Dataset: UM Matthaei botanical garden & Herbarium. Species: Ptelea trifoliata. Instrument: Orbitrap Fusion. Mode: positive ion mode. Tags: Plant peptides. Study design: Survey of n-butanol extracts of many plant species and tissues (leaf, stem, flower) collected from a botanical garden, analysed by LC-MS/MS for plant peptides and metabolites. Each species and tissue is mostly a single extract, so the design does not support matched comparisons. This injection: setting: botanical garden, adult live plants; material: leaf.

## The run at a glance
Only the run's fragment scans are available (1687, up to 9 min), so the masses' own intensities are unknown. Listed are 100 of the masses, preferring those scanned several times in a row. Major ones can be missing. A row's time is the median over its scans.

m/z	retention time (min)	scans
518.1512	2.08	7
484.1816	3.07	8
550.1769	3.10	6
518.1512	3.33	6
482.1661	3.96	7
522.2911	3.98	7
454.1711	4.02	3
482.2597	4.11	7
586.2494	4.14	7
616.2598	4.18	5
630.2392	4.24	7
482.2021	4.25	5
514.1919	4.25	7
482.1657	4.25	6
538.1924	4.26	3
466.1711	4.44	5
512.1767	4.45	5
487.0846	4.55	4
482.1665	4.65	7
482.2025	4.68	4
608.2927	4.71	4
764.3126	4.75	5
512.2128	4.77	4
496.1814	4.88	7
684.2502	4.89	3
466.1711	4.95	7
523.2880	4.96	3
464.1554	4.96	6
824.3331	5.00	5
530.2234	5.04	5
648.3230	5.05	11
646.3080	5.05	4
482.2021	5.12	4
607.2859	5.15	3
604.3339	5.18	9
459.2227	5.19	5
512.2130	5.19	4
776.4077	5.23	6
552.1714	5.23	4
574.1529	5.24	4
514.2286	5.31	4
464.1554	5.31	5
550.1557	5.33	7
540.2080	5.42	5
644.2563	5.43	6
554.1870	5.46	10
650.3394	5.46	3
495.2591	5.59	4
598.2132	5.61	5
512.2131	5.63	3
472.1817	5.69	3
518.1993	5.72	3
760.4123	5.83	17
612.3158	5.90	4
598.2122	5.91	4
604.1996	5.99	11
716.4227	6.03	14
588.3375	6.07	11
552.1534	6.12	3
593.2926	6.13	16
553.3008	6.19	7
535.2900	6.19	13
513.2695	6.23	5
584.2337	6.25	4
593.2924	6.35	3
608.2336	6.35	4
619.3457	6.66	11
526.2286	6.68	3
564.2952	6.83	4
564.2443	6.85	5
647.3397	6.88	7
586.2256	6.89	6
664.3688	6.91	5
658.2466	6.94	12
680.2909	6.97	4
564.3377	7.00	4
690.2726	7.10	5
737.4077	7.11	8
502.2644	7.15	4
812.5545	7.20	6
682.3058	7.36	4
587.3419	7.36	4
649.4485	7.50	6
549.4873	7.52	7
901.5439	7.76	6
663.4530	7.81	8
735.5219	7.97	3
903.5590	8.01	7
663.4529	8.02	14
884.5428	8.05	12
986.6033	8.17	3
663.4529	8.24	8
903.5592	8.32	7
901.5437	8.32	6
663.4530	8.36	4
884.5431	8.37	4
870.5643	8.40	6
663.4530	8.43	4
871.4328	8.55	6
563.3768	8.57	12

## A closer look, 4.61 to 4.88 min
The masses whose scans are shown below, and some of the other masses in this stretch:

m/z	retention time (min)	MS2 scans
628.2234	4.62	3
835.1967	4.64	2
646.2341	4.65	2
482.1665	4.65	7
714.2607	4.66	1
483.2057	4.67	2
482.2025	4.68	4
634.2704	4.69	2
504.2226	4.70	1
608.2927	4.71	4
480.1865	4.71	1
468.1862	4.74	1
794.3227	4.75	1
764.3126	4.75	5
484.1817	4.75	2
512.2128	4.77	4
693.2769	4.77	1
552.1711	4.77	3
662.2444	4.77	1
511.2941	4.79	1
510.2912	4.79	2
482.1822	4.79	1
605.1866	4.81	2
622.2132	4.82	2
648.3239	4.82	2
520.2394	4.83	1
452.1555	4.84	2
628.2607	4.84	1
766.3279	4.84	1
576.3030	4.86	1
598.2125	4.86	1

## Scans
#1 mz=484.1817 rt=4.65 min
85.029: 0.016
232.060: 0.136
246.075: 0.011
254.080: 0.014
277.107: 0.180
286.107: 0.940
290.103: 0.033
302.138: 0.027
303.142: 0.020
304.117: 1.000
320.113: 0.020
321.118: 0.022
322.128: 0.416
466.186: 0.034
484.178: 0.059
Likely formula C22H29NO11 ([M+H]+, ion C22H30NO11+).
Ranked candidates for C22H29NO11 [M+H]+:
- COc1c(CC(O)C(C)(C)OC2OC(CO)C(O)C(O)C2O)c(O)nc2c3c(ccc12)OCO3 (in silico): 0.11
- other: 0.89
Assigned peaks:
- 232.060 C12H10NO4+
- 277.107 C15H17O5+
- 286.107 C16H16NO4+
- 304.117 C16H18NO5+
- 322.128 C16H20NO6+
- 484.178 C22H30NO11+ precursor

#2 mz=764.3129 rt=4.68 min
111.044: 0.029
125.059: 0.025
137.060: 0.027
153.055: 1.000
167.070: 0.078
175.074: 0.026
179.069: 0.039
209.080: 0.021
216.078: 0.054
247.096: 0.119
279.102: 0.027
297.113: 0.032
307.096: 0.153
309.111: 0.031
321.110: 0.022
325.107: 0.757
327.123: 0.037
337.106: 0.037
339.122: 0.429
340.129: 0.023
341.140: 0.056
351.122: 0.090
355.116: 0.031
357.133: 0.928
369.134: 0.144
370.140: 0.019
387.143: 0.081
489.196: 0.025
Tentatively COc1cc(C(O)C(CO)Oc2c(OC)cc(C3Oc4c(OC)cc(C=CCO)cc4C3COC3OC(CO)C(O)C(O)C3O)cc2OC)ccc1O or a related isomer (C37H46O16, [M+NH4]+).
Ranked candidates for C37H46O16 [M+NH4]+:
- COc1cc(C(O)C(CO)Oc2c(OC)cc(C3Oc4c(OC)cc(C=CCO)cc4C3COC3OC(CO)C(O)C(O)C3O)cc2OC)ccc1O: 0.13
- COc1cc(C(O)C(CO)Oc2c(OC)cc(C3Oc4c(OC)cc(C=CCO)cc4C3CO)cc2OC)ccc1OC1OC(CO)C(O)C(O)C1O (in silico): 0.03
- other: 0.84
Assigned peaks:
- 153.055 C8H9O3+
- 167.070 C9H11O3+
- 247.096 C14H15O4+
- 307.096 C19H15O4+
- 325.107 C19H17O5+
- 339.122 C20H19O5+
- 341.140 C20H21O5+
- 351.122 C21H19O5+
- 357.133 C20H21O6+
- 369.134 C21H21O6+
- 387.143 C21H23O7+

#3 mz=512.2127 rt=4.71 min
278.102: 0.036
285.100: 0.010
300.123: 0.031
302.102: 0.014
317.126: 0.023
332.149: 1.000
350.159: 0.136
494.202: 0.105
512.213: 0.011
The ion is C24H34NO11+.
Assigned peaks:
- 332.149 C18H22NO5+
- 350.159 C18H24NO6+
- 494.202 C24H32NO10+ (H2O lost)
- 512.213 C24H34NO11+ precursor

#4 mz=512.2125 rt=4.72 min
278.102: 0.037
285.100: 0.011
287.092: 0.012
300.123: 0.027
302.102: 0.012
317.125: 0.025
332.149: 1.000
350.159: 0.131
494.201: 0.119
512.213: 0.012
The ion is C24H34NO11+.
Assigned peaks:
- 332.149 C18H22NO5+
- 350.159 C18H24NO6+
- 494.201 C24H32NO10+ (H2O lost)
- 512.213 C24H34NO11+ precursor

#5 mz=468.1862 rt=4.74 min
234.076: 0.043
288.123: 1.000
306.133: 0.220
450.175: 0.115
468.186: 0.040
Likely formula C22H29NO10 ([M+H]+, ion C22H30NO10+).
Assigned peaks:
- 234.076 C12H12NO4+
- 288.123 C16H18NO4+
- 306.133 C16H20NO5+
- 450.175 C22H28NO9+ (H2O lost)
- 468.186 C22H30NO10+ precursor

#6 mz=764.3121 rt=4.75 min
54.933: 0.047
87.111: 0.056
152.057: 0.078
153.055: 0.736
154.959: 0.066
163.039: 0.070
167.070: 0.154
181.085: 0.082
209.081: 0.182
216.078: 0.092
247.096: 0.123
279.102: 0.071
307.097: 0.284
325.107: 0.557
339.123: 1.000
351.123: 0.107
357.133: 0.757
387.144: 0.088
Likely formula C37H46O16 ([M+NH4]+, ion C37H50NO16+).
Ranked candidates for C37H46O16 [M+NH4]+:
- COc1cc(C(O)C(CO)Oc2c(OC)cc(C3Oc4c(OC)cc(C=CCO)cc4C3COC3OC(CO)C(O)C(O)C3O)cc2OC)ccc1O: 0.12
- COc1cc(C(O)C(CO)Oc2c(OC)cc(C3Oc4c(OC)cc(C=CCO)cc4C3CO)cc2OC)ccc1OC1OC(CO)C(O)C(O)C1O (in silico): 0.03
- other: 0.85
Assigned peaks:
- 153.055 C8H9O3+
- 163.039 C9H7O3+
- 167.070 C9H11O3+
- 181.085 C10H13O3+
- 209.081 C11H13O4+
- 247.096 C14H15O4+
- 279.102 C18H15O3+
- 307.097 C19H15O4+
- 325.107 C19H17O5+
- 339.123 C20H19O5+
- 351.123 C21H19O5+
- 357.133 C20H21O6+
- 387.144 C21H23O7+

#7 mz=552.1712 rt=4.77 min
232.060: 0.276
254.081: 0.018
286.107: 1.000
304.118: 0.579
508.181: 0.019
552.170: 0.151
Tentative composition C25H30NO13+.
Assigned peaks:
- 232.060 C12H10NO4+
- 286.107 C16H16NO4+
- 304.118 C16H18NO5+
- 552.170 C25H30NO13+ precursor

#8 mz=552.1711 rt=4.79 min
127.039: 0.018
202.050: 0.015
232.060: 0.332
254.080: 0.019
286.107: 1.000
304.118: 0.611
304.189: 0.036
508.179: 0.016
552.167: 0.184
Tentative composition C23H31NNaO13+. Another ion of the same compound would help confirm this.
Assigned peaks:
- 232.060 C12H10NO4+
- 286.107 C16H16NO4+
- 304.118 C16H18NO5+
- 552.167 C23H31NNaO13+ precursor

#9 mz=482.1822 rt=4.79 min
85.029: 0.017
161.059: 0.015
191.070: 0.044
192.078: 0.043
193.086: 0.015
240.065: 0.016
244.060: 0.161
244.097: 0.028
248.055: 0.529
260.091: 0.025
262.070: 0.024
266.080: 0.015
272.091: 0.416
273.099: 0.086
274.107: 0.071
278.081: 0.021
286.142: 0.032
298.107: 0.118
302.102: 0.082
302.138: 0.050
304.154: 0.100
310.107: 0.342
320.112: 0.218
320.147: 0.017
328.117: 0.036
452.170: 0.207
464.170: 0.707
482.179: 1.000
The ion is best explained as C26H28NO8+.
Assigned peaks:
- 191.070 C11H11O3+
- 244.060 C13H10NO4+
- 248.055 C12H10NO5+
- 272.091 C15H14NO4+
- 273.099 C15H15NO4+•
- 274.107 C15H16NO4+
- 298.107 C17H16NO4+
- 302.102 C16H16NO5+
- 302.138 C17H20NO4+
- 304.154 C17H22NO4+
- 310.107 C18H16NO4+
- 320.112 C16H18NO6+
- 328.117 C18H18NO5+
- 452.170 C25H26NO7+ (CH2O lost)
- 464.170 C26H26NO7+ (H2O lost)
- 482.179 C26H28NO8+ precursor

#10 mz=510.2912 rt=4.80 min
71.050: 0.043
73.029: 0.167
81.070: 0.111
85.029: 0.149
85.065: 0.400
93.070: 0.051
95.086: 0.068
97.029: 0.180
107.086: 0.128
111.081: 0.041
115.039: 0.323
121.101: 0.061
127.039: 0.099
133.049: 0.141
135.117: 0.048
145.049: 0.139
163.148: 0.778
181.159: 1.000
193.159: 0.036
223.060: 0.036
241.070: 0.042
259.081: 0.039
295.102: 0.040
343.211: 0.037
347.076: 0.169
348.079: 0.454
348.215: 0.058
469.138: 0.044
Likely formula C23H40O11 ([M+NH4]+, ion C23H44NO11+). Class: Prenol lipids.
Assigned peaks:
- 71.050 C4H7O+
- 73.029 C3H5O2+
- 81.070 C6H9+
- 85.029 C4H5O2+
- 85.065 C5H9O+
- 93.070 C7H9+
- 95.086 C7H11+
- 97.029 C5H5O2+
- 107.086 C8H11+
- 111.081 C7H11O+
- 115.039 C5H7O3+
- 121.101 C9H13+
- 127.039 C6H7O3+
- 133.049 C5H9O4+
- 135.117 C10H15+
- 145.049 C6H9O4+
- 163.148 C12H19+
- 181.159 C12H21O+
- 241.070 C11H13O6+

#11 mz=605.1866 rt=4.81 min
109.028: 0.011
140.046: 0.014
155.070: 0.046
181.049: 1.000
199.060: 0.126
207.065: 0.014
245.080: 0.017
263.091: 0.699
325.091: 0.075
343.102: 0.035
Likely formula C29H32O14 ([M+H]+, ion C29H33O14+).
Ranked candidates for C29H32O14 [M+H]+:
- COc1cc(C(=O)OCC2OC(OC(C)(C)C3Cc4cc5ccc(=O)oc5c(O)c4O3)C(O)C(O)C2O)cc(OC)c1O (in silico): 0.10
- other: 0.90
Assigned peaks:
- 155.070 C8H11O3+
- 181.049 C9H9O4+
- 199.060 C9H11O5+
- 263.091 C14H15O5+
- 325.091 C15H17O8+

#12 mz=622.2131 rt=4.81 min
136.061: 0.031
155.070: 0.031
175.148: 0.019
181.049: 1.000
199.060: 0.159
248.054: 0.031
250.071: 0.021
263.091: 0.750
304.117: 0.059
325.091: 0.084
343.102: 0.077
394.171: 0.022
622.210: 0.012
Elutes with scan 11, and together they fit one molecule, C29H32O14, as [M+H]+ there and [M+NH4]+ here. That would make the ion C29H36NO14+.
Ranked candidates for C29H32O14 [M+NH4]+:
- COc1cc(C(=O)OCC2OC(OC(C)(C)C3Cc4cc5ccc(=O)oc5c(O)c4O3)C(O)C(O)C2O)cc(OC)c1O (in silico): 0.12
- other: 0.88
Assigned peaks:
- 181.049 C9H9O4+
- 199.060 C9H11O5+
- 263.091 C14H15O5+
- 304.117 C16H18NO5+
- 325.091 C15H17O8+
- 343.102 C15H19O9+
- 622.210 C29H36NO14+ precursor

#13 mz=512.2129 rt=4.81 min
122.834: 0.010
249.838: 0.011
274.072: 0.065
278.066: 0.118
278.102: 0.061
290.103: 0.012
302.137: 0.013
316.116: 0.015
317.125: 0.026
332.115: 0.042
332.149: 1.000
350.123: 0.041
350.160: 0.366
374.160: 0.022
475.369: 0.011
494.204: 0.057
The ion is C24H34NO11+.
Assigned peaks:
- 274.072 C14H12NO5+
- 278.066 C13H12NO6+
- 278.102 C14H16NO5+
- 332.115 C17H18NO6+
- 332.149 C18H22NO5+
- 350.123 C17H20NO7+
- 350.160 C18H24NO6+
- 494.204 C24H32NO10+ (H2O lost)

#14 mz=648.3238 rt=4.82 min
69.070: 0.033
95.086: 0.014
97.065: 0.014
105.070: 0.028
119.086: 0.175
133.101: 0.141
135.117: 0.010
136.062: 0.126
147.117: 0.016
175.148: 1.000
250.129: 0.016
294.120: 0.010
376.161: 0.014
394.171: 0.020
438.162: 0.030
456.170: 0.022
Fragments with one fitting formula: 133.101 C10H13+, 119.086 C9H11+. No confident formula. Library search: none.

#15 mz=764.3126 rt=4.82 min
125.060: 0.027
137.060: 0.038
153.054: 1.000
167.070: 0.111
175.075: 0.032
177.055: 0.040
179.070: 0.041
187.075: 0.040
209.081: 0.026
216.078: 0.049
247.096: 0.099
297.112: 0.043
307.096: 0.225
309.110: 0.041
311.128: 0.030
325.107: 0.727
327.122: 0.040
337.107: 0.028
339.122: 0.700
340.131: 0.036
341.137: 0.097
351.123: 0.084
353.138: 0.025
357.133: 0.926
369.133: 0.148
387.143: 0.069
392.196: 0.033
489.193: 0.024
Likely formula C37H46O16 ([M+NH4]+, ion C37H50NO16+).
Ranked candidates for C37H46O16 [M+NH4]+:
- COc1cc(C(O)C(CO)Oc2c(OC)cc(C3Oc4c(OC)cc(C=CCO)cc4C3COC3OC(CO)C(O)C(O)C3O)cc2OC)ccc1O: 0.13
- COc1cc(C(O)C(CO)Oc2c(OC)cc(C3Oc4c(OC)cc(C=CCO)cc4C3CO)cc2OC)ccc1OC1OC(CO)C(O)C(O)C1O (in silico): 0.03
- other: 0.84
Assigned peaks:
- 153.054 C8H9O3+
- 167.070 C9H11O3+
- 179.070 C10H11O3+
- 187.075 C12H11O2+
- 247.096 C14H15O4+
- 297.112 C18H17O4+
- 307.096 C19H15O4+
- 325.107 C19H17O5+
- 339.122 C20H19O5+
- 341.137 C20H21O5+
- 351.123 C21H19O5+
- 357.133 C20H21O6+
- 369.133 C21H21O6+
- 387.143 C21H23O7+

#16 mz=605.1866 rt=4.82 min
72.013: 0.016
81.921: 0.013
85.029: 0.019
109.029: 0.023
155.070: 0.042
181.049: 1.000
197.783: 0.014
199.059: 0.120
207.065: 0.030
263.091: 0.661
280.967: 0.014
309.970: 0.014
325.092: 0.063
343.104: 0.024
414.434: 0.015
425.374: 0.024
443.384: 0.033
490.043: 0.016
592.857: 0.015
Likely formula C29H32O14 ([M+H]+, ion C29H33O14+). Class: Tannins.
Ranked candidates for C29H32O14 [M+H]+:
- COc1cc(C(=O)OCC2OC(OC(C)(C)C3Cc4cc5ccc(=O)oc5c(O)c4O3)C(O)C(O)C2O)cc(OC)c1O (in silico): 0.10
- other: 0.90
Assigned peaks:
- 155.070 C8H11O3+
- 181.049 C9H9O4+
- 199.059 C9H11O5+
- 263.091 C14H15O5+
- 325.092 C15H17O8+

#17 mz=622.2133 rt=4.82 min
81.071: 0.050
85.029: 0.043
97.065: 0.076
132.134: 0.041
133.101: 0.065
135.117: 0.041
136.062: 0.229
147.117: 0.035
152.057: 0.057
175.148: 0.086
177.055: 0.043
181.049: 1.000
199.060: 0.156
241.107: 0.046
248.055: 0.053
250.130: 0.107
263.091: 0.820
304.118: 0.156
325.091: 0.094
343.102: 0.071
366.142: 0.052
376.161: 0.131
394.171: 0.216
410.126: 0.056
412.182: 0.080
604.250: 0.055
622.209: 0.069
Appears at about the same time as scan 11, and together they fit one molecule, C29H32O14, as [M+H]+ there and [M+NH4]+ here. The ion is then C29H36NO14+.
Assigned peaks:
- 85.029 C4H5O2+
- 97.065 C6H9O+
- 133.101 C10H13+
- 135.117 C10H15+
- 175.148 C13H19+
- 177.055 C10H9O3+
- 181.049 C9H9O4+
- 199.060 C9H11O5+
- 241.107 C12H17O5+
- 248.055 C12H10NO5+
- 263.091 C14H15O5+
- 304.118 C16H18NO5+
- 325.091 C15H17O8+
- 343.102 C15H19O9+
- 376.161 C16H26NO9+
- 394.171 C16H28NO10+
- 410.126 C22H20NO7+
- 622.209 C29H36NO14+ precursor

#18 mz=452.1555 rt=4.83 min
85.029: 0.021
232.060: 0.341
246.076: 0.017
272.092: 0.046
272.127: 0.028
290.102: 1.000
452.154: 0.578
The ion is C21H26NO10+.
Assigned peaks:
- 232.060 C12H10NO4+
- 272.092 C15H14NO4+
- 290.102 C15H16NO5+
- 452.154 C21H26NO10+ precursor

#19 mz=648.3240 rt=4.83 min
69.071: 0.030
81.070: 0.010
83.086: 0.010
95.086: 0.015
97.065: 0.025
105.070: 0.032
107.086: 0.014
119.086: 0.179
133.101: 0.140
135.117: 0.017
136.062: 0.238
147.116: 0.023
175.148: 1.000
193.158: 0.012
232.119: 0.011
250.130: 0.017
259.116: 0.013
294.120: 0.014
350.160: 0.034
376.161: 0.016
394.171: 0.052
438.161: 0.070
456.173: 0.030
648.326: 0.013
Fragments with one fitting formula: 133.101 C10H13+, 119.086 C9H11+. No confident formula. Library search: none.

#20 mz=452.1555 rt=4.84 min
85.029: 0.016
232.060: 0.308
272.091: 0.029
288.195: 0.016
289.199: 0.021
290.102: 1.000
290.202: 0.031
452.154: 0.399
The ion is C21H26NO10+.
Assigned peaks:
- 232.060 C12H10NO4+
- 290.102 C15H16NO5+
- 452.154 C21H26NO10+ precursor

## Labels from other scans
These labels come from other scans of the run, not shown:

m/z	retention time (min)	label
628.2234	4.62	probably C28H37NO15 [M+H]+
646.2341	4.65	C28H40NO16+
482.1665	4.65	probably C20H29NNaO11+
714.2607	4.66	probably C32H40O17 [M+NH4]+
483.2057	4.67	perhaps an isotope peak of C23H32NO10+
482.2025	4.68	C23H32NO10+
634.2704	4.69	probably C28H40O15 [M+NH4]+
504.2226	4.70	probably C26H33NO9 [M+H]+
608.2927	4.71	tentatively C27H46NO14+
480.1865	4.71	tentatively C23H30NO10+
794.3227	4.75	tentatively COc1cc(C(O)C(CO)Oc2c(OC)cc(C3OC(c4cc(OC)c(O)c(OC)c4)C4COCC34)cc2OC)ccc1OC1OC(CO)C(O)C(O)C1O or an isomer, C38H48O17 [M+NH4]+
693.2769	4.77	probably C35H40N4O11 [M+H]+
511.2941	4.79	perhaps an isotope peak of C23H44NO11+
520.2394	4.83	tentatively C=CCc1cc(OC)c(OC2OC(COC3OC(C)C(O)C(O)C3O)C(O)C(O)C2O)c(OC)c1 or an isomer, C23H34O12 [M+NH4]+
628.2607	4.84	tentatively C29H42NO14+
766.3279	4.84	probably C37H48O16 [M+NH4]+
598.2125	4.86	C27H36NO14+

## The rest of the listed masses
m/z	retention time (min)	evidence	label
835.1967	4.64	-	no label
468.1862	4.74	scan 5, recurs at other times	probably C22H29NO10 [M+H]+ (perhaps background, or a peak's tail)
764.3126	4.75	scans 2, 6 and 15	tentatively COc1cc(C(O)C(CO)Oc2c(OC)cc(C3Oc4c(OC)cc(C=CCO)cc4C3COC3OC(CO)C(O)C(O)C3O)cc2OC)ccc1O or an isomer, C37H46O16 [M+NH4]+
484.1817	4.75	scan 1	probably C22H29NO11 [M+H]+
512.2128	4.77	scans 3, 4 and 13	C24H34NO11+
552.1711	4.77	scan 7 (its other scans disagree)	tentatively C25H30NO13+
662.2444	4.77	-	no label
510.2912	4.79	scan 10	probably C23H40O11 [M+NH4]+
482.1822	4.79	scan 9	C26H28NO8+
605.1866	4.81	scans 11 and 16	probably C29H32O14 [M+H]+
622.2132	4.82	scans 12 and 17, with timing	probably [M+NH4]+ of the molecule that gives 605.1866 (C29H32O14)
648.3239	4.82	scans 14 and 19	no label
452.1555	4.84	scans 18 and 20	C21H26NO10+
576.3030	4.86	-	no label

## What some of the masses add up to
- At 4.81 min, 2 masses probably come from one molecule, C29H32O14: 605.1866 [M+H]+ and 622.2132 [M+NH4]+.